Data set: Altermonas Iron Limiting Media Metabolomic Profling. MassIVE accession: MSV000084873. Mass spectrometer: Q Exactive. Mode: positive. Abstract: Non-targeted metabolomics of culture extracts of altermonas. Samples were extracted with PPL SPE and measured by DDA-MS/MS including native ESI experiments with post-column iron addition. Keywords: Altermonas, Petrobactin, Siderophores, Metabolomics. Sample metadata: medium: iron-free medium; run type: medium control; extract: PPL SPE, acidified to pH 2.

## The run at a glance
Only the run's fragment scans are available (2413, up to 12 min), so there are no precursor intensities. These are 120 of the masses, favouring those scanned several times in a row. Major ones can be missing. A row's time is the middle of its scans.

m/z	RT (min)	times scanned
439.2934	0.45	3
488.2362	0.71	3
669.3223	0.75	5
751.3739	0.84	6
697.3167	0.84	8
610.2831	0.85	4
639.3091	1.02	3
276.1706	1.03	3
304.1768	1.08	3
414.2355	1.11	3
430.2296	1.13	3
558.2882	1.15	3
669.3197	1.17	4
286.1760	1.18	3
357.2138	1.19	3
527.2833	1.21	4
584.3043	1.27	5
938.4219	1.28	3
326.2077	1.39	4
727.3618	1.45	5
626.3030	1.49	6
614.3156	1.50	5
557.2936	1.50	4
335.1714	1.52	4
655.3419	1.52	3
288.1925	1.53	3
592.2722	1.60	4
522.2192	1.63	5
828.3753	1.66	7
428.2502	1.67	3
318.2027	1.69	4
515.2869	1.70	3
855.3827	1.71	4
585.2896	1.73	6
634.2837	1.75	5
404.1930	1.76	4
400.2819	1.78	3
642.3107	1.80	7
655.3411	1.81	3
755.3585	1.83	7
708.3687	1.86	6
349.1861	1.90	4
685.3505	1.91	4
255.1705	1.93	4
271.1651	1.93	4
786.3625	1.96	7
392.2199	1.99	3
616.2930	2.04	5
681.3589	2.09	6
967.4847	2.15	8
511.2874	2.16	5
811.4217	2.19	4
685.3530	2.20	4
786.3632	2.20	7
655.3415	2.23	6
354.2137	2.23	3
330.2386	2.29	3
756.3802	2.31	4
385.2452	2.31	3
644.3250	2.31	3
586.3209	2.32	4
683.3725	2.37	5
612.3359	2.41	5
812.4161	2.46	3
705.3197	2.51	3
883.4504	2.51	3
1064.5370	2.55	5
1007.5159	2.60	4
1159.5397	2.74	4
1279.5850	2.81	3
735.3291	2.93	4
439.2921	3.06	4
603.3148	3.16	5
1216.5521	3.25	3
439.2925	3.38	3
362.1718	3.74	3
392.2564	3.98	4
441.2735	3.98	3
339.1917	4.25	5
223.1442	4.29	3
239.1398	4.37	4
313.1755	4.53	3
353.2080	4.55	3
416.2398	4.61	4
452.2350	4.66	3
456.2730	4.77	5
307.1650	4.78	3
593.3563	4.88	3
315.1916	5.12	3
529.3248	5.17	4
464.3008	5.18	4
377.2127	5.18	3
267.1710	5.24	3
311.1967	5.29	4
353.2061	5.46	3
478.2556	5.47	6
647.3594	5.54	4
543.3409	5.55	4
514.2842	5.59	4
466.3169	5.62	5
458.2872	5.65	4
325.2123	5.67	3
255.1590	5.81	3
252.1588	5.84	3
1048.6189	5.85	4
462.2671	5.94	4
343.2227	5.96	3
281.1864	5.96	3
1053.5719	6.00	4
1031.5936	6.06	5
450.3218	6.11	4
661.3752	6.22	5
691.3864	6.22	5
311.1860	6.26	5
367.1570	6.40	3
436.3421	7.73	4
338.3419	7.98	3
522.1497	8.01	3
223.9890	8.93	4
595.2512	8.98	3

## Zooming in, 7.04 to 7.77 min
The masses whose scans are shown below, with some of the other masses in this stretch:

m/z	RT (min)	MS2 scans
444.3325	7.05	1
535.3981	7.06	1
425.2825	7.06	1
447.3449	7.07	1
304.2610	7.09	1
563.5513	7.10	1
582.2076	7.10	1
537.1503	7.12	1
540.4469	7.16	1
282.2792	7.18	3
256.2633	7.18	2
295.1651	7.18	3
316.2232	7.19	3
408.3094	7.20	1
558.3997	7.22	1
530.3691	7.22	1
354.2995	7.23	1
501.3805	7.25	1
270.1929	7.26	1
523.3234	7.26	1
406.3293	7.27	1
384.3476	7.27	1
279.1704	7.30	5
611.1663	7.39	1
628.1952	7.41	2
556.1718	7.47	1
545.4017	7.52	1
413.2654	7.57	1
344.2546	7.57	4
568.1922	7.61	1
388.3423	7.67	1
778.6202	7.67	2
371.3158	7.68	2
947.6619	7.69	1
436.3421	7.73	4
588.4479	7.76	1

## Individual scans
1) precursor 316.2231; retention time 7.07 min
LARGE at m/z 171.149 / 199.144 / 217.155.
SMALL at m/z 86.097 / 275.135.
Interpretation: [M+H]+ of C15H29N3O4; a weak lead is CC(C)C(N)C(=O)NC(C(=O)NC(C(=O)O)C(C)C)C(C)C or something close to it. (p = 0.51).
Peak assignments:
- 217.155 = C10H21N2O3+ loss of C5H9NO
- 199.144 = C10H19N2O2+
- 171.149 = C9H19N2O+
- 86.097 = C5H12N+
Possible structures for C15H29N3O4 [M+H]+ (probability):
- CC(C)C(N)C(=O)NC(C(=O)NC(C(=O)O)C(C)C)C(C)C (42%)
- something else (58%)

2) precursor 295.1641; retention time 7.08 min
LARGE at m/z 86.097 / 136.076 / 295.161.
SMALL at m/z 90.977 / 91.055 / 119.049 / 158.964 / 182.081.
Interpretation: [M+H]+ of C15H22N2O4; probably Ile-Tyr, CCC(C)C(N)C(=O)NC(Cc1ccc(O)cc1)C(=O)O or a near isomer. (p = 0.75). Class: Carboxylic acids and derivatives.
Peak assignments:
- 182.081 = C9H12NO3+
- 136.076 = C8H10NO+
- 119.049 = C8H7O+
- 91.055 = C7H7+
- 86.097 = C5H12N+

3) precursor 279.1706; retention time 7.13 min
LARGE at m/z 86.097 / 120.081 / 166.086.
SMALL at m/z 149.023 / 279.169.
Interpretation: The ion is C15H23N2O3+. (p = 1.00). Class: Carboxylic acids and derivatives. May be an in-source fragment.
Peak assignments:
- 279.169 = precursor
- 166.086 = C9H12NO2+
- 149.023 = C8H5O3+
- 120.081 = C8H10N+
- 86.097 = C5H12N+

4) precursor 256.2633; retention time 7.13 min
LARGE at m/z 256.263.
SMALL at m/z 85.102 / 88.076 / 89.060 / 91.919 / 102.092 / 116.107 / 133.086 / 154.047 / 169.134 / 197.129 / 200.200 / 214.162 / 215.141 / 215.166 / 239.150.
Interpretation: Tentative composition C16H34NO+.

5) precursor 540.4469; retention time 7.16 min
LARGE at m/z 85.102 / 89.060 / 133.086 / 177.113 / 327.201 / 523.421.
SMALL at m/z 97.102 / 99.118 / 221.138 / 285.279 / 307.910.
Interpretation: [M+NH4]+ of C28H58O8; a weak lead is CCCCCCCCCCCCCCOCCOCCOCCOCCOCCOCCOCCO or something close to it. (p = 0.58). Class: Organooxygen compounds.
Peak assignments:
- 523.421 = C28H59O8+ loss of NH3
- 327.201 = C14H31O8+
- 285.279 = C18H37O2+
- 99.118 = C7H15+
- 97.102 = C7H13+
- 85.102 = C6H13+

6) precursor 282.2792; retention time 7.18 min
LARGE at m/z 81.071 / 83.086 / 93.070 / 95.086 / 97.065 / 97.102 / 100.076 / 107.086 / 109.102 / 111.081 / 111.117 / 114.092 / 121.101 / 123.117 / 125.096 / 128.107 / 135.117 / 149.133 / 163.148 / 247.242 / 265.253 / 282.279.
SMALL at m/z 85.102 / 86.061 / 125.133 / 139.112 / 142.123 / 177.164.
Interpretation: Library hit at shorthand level: FA 18:1 amide | C18H35NO | [M+H]+. Compound class: fatty acid amide.
Peak assignments:
- 282.279 = precursor
- 265.253 = C18H33O+ loss of NH3
- 247.242 = C18H31+ loss of H2O + NH3
- 149.133 = C11H17+
- 142.123 = C8H16NO+
- 139.112 = C9H15O+
- 135.117 = C10H15+
- 128.107 = C7H14NO+
- 125.133 = C9H17+
- 125.096 = C8H13O+
- 123.117 = C9H15+
- 121.101 = C9H13+
- 114.092 = C6H12NO+
- 111.117 = C8H15+
- 111.081 = C7H11O+
- 109.102 = C8H13+
- 107.086 = C8H11+
- 100.076 = C5H10NO+
- 97.102 = C7H13+
- 97.065 = C6H9O+
- 95.086 = C7H11+
- 93.070 = C7H9+
- 86.061 = C4H8NO+
- 85.102 = C6H13+
- 83.086 = C6H11+
- 81.071 = C6H9+

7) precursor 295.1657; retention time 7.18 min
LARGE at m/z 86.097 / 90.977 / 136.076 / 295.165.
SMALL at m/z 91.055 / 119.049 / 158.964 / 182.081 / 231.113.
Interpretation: [M+H]+ of C15H22N2O4; probably Ile-Tyr, CCC(C)C(N)C(=O)NC(Cc1ccc(O)cc1)C(=O)O or a near isomer. (p = 0.74). Class: Carboxylic acids and derivatives.
Peak assignments:
- 295.165 = precursor
- 231.113 = C13H15N2O2+
- 182.081 = C9H12NO3+
- 136.076 = C8H10NO+
- 119.049 = C8H7O+
- 91.055 = C7H7+
- 86.097 = C5H12N+

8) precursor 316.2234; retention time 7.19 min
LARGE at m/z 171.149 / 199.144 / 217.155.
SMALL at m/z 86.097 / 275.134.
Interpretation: [M+H]+ of C15H29N3O4; a weak lead is CC(C)C(N)C(=O)NC(C(=O)NC(C(=O)O)C(C)C)C(C)C or something close to it. (p = 0.51).
Peak assignments:
- 217.155 = C10H21N2O3+ loss of C5H9NO
- 199.144 = C10H19N2O2+
- 171.149 = C9H19N2O+
- 86.097 = C5H12N+
Possible structures for C15H29N3O4 [M+H]+ (probability):
- CC(C)C(N)C(=O)NC(C(=O)NC(C(=O)O)C(C)C)C(C)C (42%)
- something else (58%)

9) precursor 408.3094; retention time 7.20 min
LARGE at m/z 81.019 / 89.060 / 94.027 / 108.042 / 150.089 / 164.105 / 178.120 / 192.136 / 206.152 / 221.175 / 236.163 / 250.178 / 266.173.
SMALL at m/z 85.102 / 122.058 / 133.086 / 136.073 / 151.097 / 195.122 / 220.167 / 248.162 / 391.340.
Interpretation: Low-mass fragments fit 89.060 C4H9O2+, 85.102 C6H13+. No confident formula. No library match.

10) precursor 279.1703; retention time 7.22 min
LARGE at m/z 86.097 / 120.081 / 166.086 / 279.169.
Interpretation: The ion is C15H23N2O3+. (p = 1.00). Class: Carboxylic acids and derivatives. May be an in-source fragment.
Peak assignments:
- 279.169 = precursor
- 166.086 = C9H12NO2+
- 120.081 = C8H10N+
- 86.097 = C5H12N+

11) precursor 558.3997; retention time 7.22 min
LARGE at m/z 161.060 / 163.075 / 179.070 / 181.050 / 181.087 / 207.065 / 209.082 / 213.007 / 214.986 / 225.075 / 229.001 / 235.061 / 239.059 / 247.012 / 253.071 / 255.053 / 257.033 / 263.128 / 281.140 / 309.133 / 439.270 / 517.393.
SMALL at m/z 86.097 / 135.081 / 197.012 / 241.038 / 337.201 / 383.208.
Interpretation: [M+NH4]+ of C30H52O8; a weak lead is tetrapentyl cyclohexane-1,2,4,5-tetracarboxylate, CCCCCOC(=O)C1CC(C(=O)OCCCCC)C(C(=O)OCCCCC)CC1C(=O)OCCCCC or something close to it. (p = 0.50). Class: Carboxylic acids and derivatives. A better scan would help confirm this.
Peak assignments:
- 281.140 = C15H21O5+
- 263.128 = C15H19O4+
- 253.071 = C12H13O6+
- 235.061 = C12H11O5+
- 225.075 = C11H13O5+
- 209.082 = C11H13O4+
- 207.065 = C11H11O4+
- 181.087 = C10H13O3+
- 181.050 = C9H9O4+
- 179.070 = C10H11O3+
- 163.075 = C10H11O2+
- 161.060 = C10H9O2+
- 135.081 = C9H11O+

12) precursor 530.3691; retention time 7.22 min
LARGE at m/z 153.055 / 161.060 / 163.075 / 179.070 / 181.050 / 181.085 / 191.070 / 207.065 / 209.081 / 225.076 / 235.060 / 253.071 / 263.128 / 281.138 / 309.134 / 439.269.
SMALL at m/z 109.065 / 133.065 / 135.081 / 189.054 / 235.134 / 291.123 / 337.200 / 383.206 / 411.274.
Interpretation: Ion C28H52NO8+, likely [M+NH4]+ of C28H48O8; structure open. (p = 0.88).
Peak assignments:
- 411.274 = C23H39O6+
- 291.123 = C16H19O5+
- 281.138 = C15H21O5+
- 263.128 = C15H19O4+
- 253.071 = C12H13O6+
- 235.134 = C14H19O3+
- 235.060 = C12H11O5+
- 225.076 = C11H13O5+
- 209.081 = C11H13O4+
- 207.065 = C11H11O4+
- 191.070 = C11H11O3+
- 189.054 = C11H9O3+
- 181.085 = C10H13O3+
- 181.050 = C9H9O4+
- 179.070 = C10H11O3+
- 163.075 = C10H11O2+
- 161.060 = C10H9O2+
- 153.055 = C8H9O3+
- 135.081 = C9H11O+
- 133.065 = C9H9O+
- 109.065 = C7H9O+

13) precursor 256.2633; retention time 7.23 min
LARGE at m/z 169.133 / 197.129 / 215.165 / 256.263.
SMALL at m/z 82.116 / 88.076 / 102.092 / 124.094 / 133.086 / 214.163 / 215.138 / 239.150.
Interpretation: Tentative composition C16H34NO+.

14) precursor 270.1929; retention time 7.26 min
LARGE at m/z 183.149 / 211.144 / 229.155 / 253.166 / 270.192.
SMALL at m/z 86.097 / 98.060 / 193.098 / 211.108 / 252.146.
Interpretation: Tentative composition C12H24N5O2+. (p = 0.61).
Peak assignments:
- 270.192 = precursor
- 253.166 = C12H21N4O2+ loss of NH3
- 211.144 = C11H19N2O2+ loss of CH5N3
- 183.149 = C10H19N2O+ loss of C2H5N3O
- 98.060 = C5H8NO+
- 86.097 = C5H12N+
Possible structures for C12H23N5O2 [M+H]+ (probability):
- cyclo(L-Leu-Arg), CC(C)CC1NC(=O)C(CCCNC(=N)N)NC1=O (27%)
- CCC(C)C1NC(=O)C(CCCNC(=N)N)NC1=O (in silico) (3%)
- something else (70%)

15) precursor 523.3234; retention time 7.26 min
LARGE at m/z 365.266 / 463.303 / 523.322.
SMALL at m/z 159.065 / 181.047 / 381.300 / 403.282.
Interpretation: Ion C27H48NaO8+, likely [M+Na]+ of C27H48O8; structure open. (p = 1.00).
Peak assignments:
- 523.322 = precursor
- 463.303 = C25H44NaO6+ loss of C2H4O2
- 403.282 = C23H40NaO4+
- 365.266 = C20H38NaO4+
- 181.047 = C7H10NaO4+
- 159.065 = C7H11O4+

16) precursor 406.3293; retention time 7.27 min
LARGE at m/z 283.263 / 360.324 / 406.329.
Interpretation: Ion C23H45NNaO3+, likely [M+Na]+ of C23H45NO3; structure open. Another ion of the same compound would help confirm this. (p = 0.86).
Peak assignments:
- 406.329 = precursor
- 360.324 = C22H43NNaO+ loss of CH2O2
- 283.263 = C18H35O2+

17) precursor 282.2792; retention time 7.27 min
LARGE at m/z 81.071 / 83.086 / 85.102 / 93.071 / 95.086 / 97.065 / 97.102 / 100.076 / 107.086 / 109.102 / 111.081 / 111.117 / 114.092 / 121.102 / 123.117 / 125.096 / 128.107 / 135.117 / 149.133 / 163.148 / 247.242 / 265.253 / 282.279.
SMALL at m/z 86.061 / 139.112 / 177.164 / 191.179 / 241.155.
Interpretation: [M+H]+ of FA 18:1 amide, C18H35NO; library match, given at the level the spectrum supports. (fatty acid amide).
Peak assignments:
- 282.279 = precursor
- 265.253 = C18H33O+ loss of NH3
- 247.242 = C18H31+ loss of H2O + NH3
- 149.133 = C11H17+
- 139.112 = C9H15O+
- 135.117 = C10H15+
- 128.107 = C7H14NO+
- 125.096 = C8H13O+
- 123.117 = C9H15+
- 121.102 = C9H13+
- 114.092 = C6H12NO+
- 111.117 = C8H15+
- 111.081 = C7H11O+
- 109.102 = C8H13+
- 107.086 = C8H11+
- 100.076 = C5H10NO+
- 97.102 = C7H13+
- 97.065 = C6H9O+
- 95.086 = C7H11+
- 93.071 = C7H9+
- 86.061 = C4H8NO+
- 85.102 = C6H13+
- 83.086 = C6H11+
- 81.071 = C6H9+

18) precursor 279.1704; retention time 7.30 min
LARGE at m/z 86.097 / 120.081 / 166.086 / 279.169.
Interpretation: The ion is C15H23N2O3+. (p = 1.00). Class: Carboxylic acids and derivatives. May be an in-source fragment.
Peak assignments:
- 279.169 = precursor
- 166.086 = C9H12NO2+
- 120.081 = C8H10N+
- 86.097 = C5H12N+

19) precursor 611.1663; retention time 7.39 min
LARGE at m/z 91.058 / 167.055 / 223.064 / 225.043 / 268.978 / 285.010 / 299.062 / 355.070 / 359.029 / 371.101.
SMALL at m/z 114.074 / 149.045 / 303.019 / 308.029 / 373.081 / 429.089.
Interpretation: Likely siloxane background ion. (p = 0.95)

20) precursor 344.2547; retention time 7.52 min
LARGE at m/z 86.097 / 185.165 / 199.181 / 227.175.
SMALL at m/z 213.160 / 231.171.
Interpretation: [M+H]+ of C17H33N3O4; a weak lead is Val-Leu-Ile, CCC(C)C(NC(=O)C(CC(C)C)NC(=O)C(N)C(C)C)C(=O)O or something close to it. (p = 0.51). Class: Polypeptides.
Peak assignments:
- 231.171 = C11H23N2O3+
- 227.175 = C12H23N2O2+
- 213.160 = C11H21N2O2+
- 199.181 = C11H23N2O+
- 185.165 = C10H21N2O+
- 86.097 = C5H12N+

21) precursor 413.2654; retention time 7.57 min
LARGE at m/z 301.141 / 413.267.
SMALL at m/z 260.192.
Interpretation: [M+Na]+ of C24H38O4; a weak lead is Diisooctyl phthalate, CC(C)CCCCCOC(=O)c1ccccc1C(=O)OCCCCCC(C)C or something close to it. (p = 0.64). Class: Benzene and substituted derivatives. A better scan would help confirm this.
Peak assignments:
- 413.267 = precursor
- 301.141 = C16H22NaO4+

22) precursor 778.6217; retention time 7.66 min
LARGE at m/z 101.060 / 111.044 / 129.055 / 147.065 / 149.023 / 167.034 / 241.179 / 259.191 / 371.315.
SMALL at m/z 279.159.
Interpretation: Low-mass fragments fit 111.044 C6H7O2+, 101.060 C5H9O2+. No confident formula. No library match.

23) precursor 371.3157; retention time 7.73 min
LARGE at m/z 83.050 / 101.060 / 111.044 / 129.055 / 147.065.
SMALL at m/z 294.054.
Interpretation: Level 3: C22H42O4 | [M+H]+ | Di(2-ethylhexyl) adipate or isomer | C(CCC(=O)OCC(CC)CCCC)CC(=O)OCC(CC)CCCC. Compound class: Fatty Acyls.
Peak assignments:
- 147.065 = C6H11O4+
- 129.055 = C6H9O3+
- 111.044 = C6H7O2+
- 101.060 = C5H9O2+
- 83.050 = C5H7O+

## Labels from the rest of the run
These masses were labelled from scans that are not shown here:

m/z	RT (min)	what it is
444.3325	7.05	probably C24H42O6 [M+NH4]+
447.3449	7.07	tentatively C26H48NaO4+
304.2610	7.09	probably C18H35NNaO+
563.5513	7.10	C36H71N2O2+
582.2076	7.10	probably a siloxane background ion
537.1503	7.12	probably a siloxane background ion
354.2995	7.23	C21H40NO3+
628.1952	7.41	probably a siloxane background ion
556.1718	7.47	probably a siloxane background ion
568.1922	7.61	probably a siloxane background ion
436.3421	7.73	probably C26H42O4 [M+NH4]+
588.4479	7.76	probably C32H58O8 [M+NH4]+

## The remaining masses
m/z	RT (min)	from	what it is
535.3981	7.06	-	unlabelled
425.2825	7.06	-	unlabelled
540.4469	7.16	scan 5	tentatively CCCCCCCCCCCCCCOCCOCCOCCOCCOCCOCCOCCO or an isomer, C28H58O8 [M+NH4]+, usually a lab contaminant
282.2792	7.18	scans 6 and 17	putatively FA 18:1 amide, C18H35NO [M+H]+, usually a lab contaminant
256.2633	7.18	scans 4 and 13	tentatively C16H34NO+
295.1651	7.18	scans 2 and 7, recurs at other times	likely Ile-Tyr or an isomer, C15H22N2O4 [M+H]+ (perhaps background, or a peak's tail)
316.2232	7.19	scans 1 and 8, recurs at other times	tentatively CC(C)C(N)C(=O)NC(C(=O)NC(C(=O)O)C(C)C)C(C)C or an isomer, C15H29N3O4 [M+H]+ (perhaps background, or a peak's tail)
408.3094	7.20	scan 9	unlabelled
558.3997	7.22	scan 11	tentatively tetrapentyl cyclohexane-1,2,4,5-tetracarboxylate or an isomer, C30H52O8 [M+NH4]+, usually a lab contaminant
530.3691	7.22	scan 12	probably C28H48O8 [M+NH4]+
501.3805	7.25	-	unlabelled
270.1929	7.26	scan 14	tentatively C12H24N5O2+
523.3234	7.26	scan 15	probably C27H48O8 [M+Na]+
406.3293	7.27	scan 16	probably C23H45NO3 [M+Na]+
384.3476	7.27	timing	probably [M+H]+ of the molecule that gives 406.3293 (C23H45NO3)
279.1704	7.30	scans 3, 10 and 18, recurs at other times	C15H23N2O3+ (perhaps background, or a peak's tail)
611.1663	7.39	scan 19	probably a siloxane background ion
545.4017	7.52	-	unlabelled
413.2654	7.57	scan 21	tentatively Diisooctyl phthalate or an isomer, C24H38O4 [M+Na]+, usually a lab contaminant
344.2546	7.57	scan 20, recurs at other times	tentatively Val-Leu-Ile or an isomer, C17H33N3O4 [M+H]+ (perhaps background, or a peak's tail)
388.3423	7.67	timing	probably [M+NH4]+ of the molecule that gives 371.3158 (tentatively Di(2-ethylhexyl) adipate or an isomer), usually a lab contaminant
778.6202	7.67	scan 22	unlabelled
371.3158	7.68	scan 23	tentatively Di(2-ethylhexyl) adipate or an isomer, C22H42O4 [M+H]+, usually a lab contaminant
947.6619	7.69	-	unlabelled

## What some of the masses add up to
- At 7.27 min, 2 masses probably come from one molecule, C23H45NO3: 406.3293 [M+Na]+ and 384.3476 [M+H]+.
- At 7.68 min, 2 masses probably come from one molecule, tentatively Di(2-ethylhexyl) adipate or an isomer (C22H42O4), usually a lab contaminant: 371.3158 [M+H]+ and 388.3423 [M+NH4]+.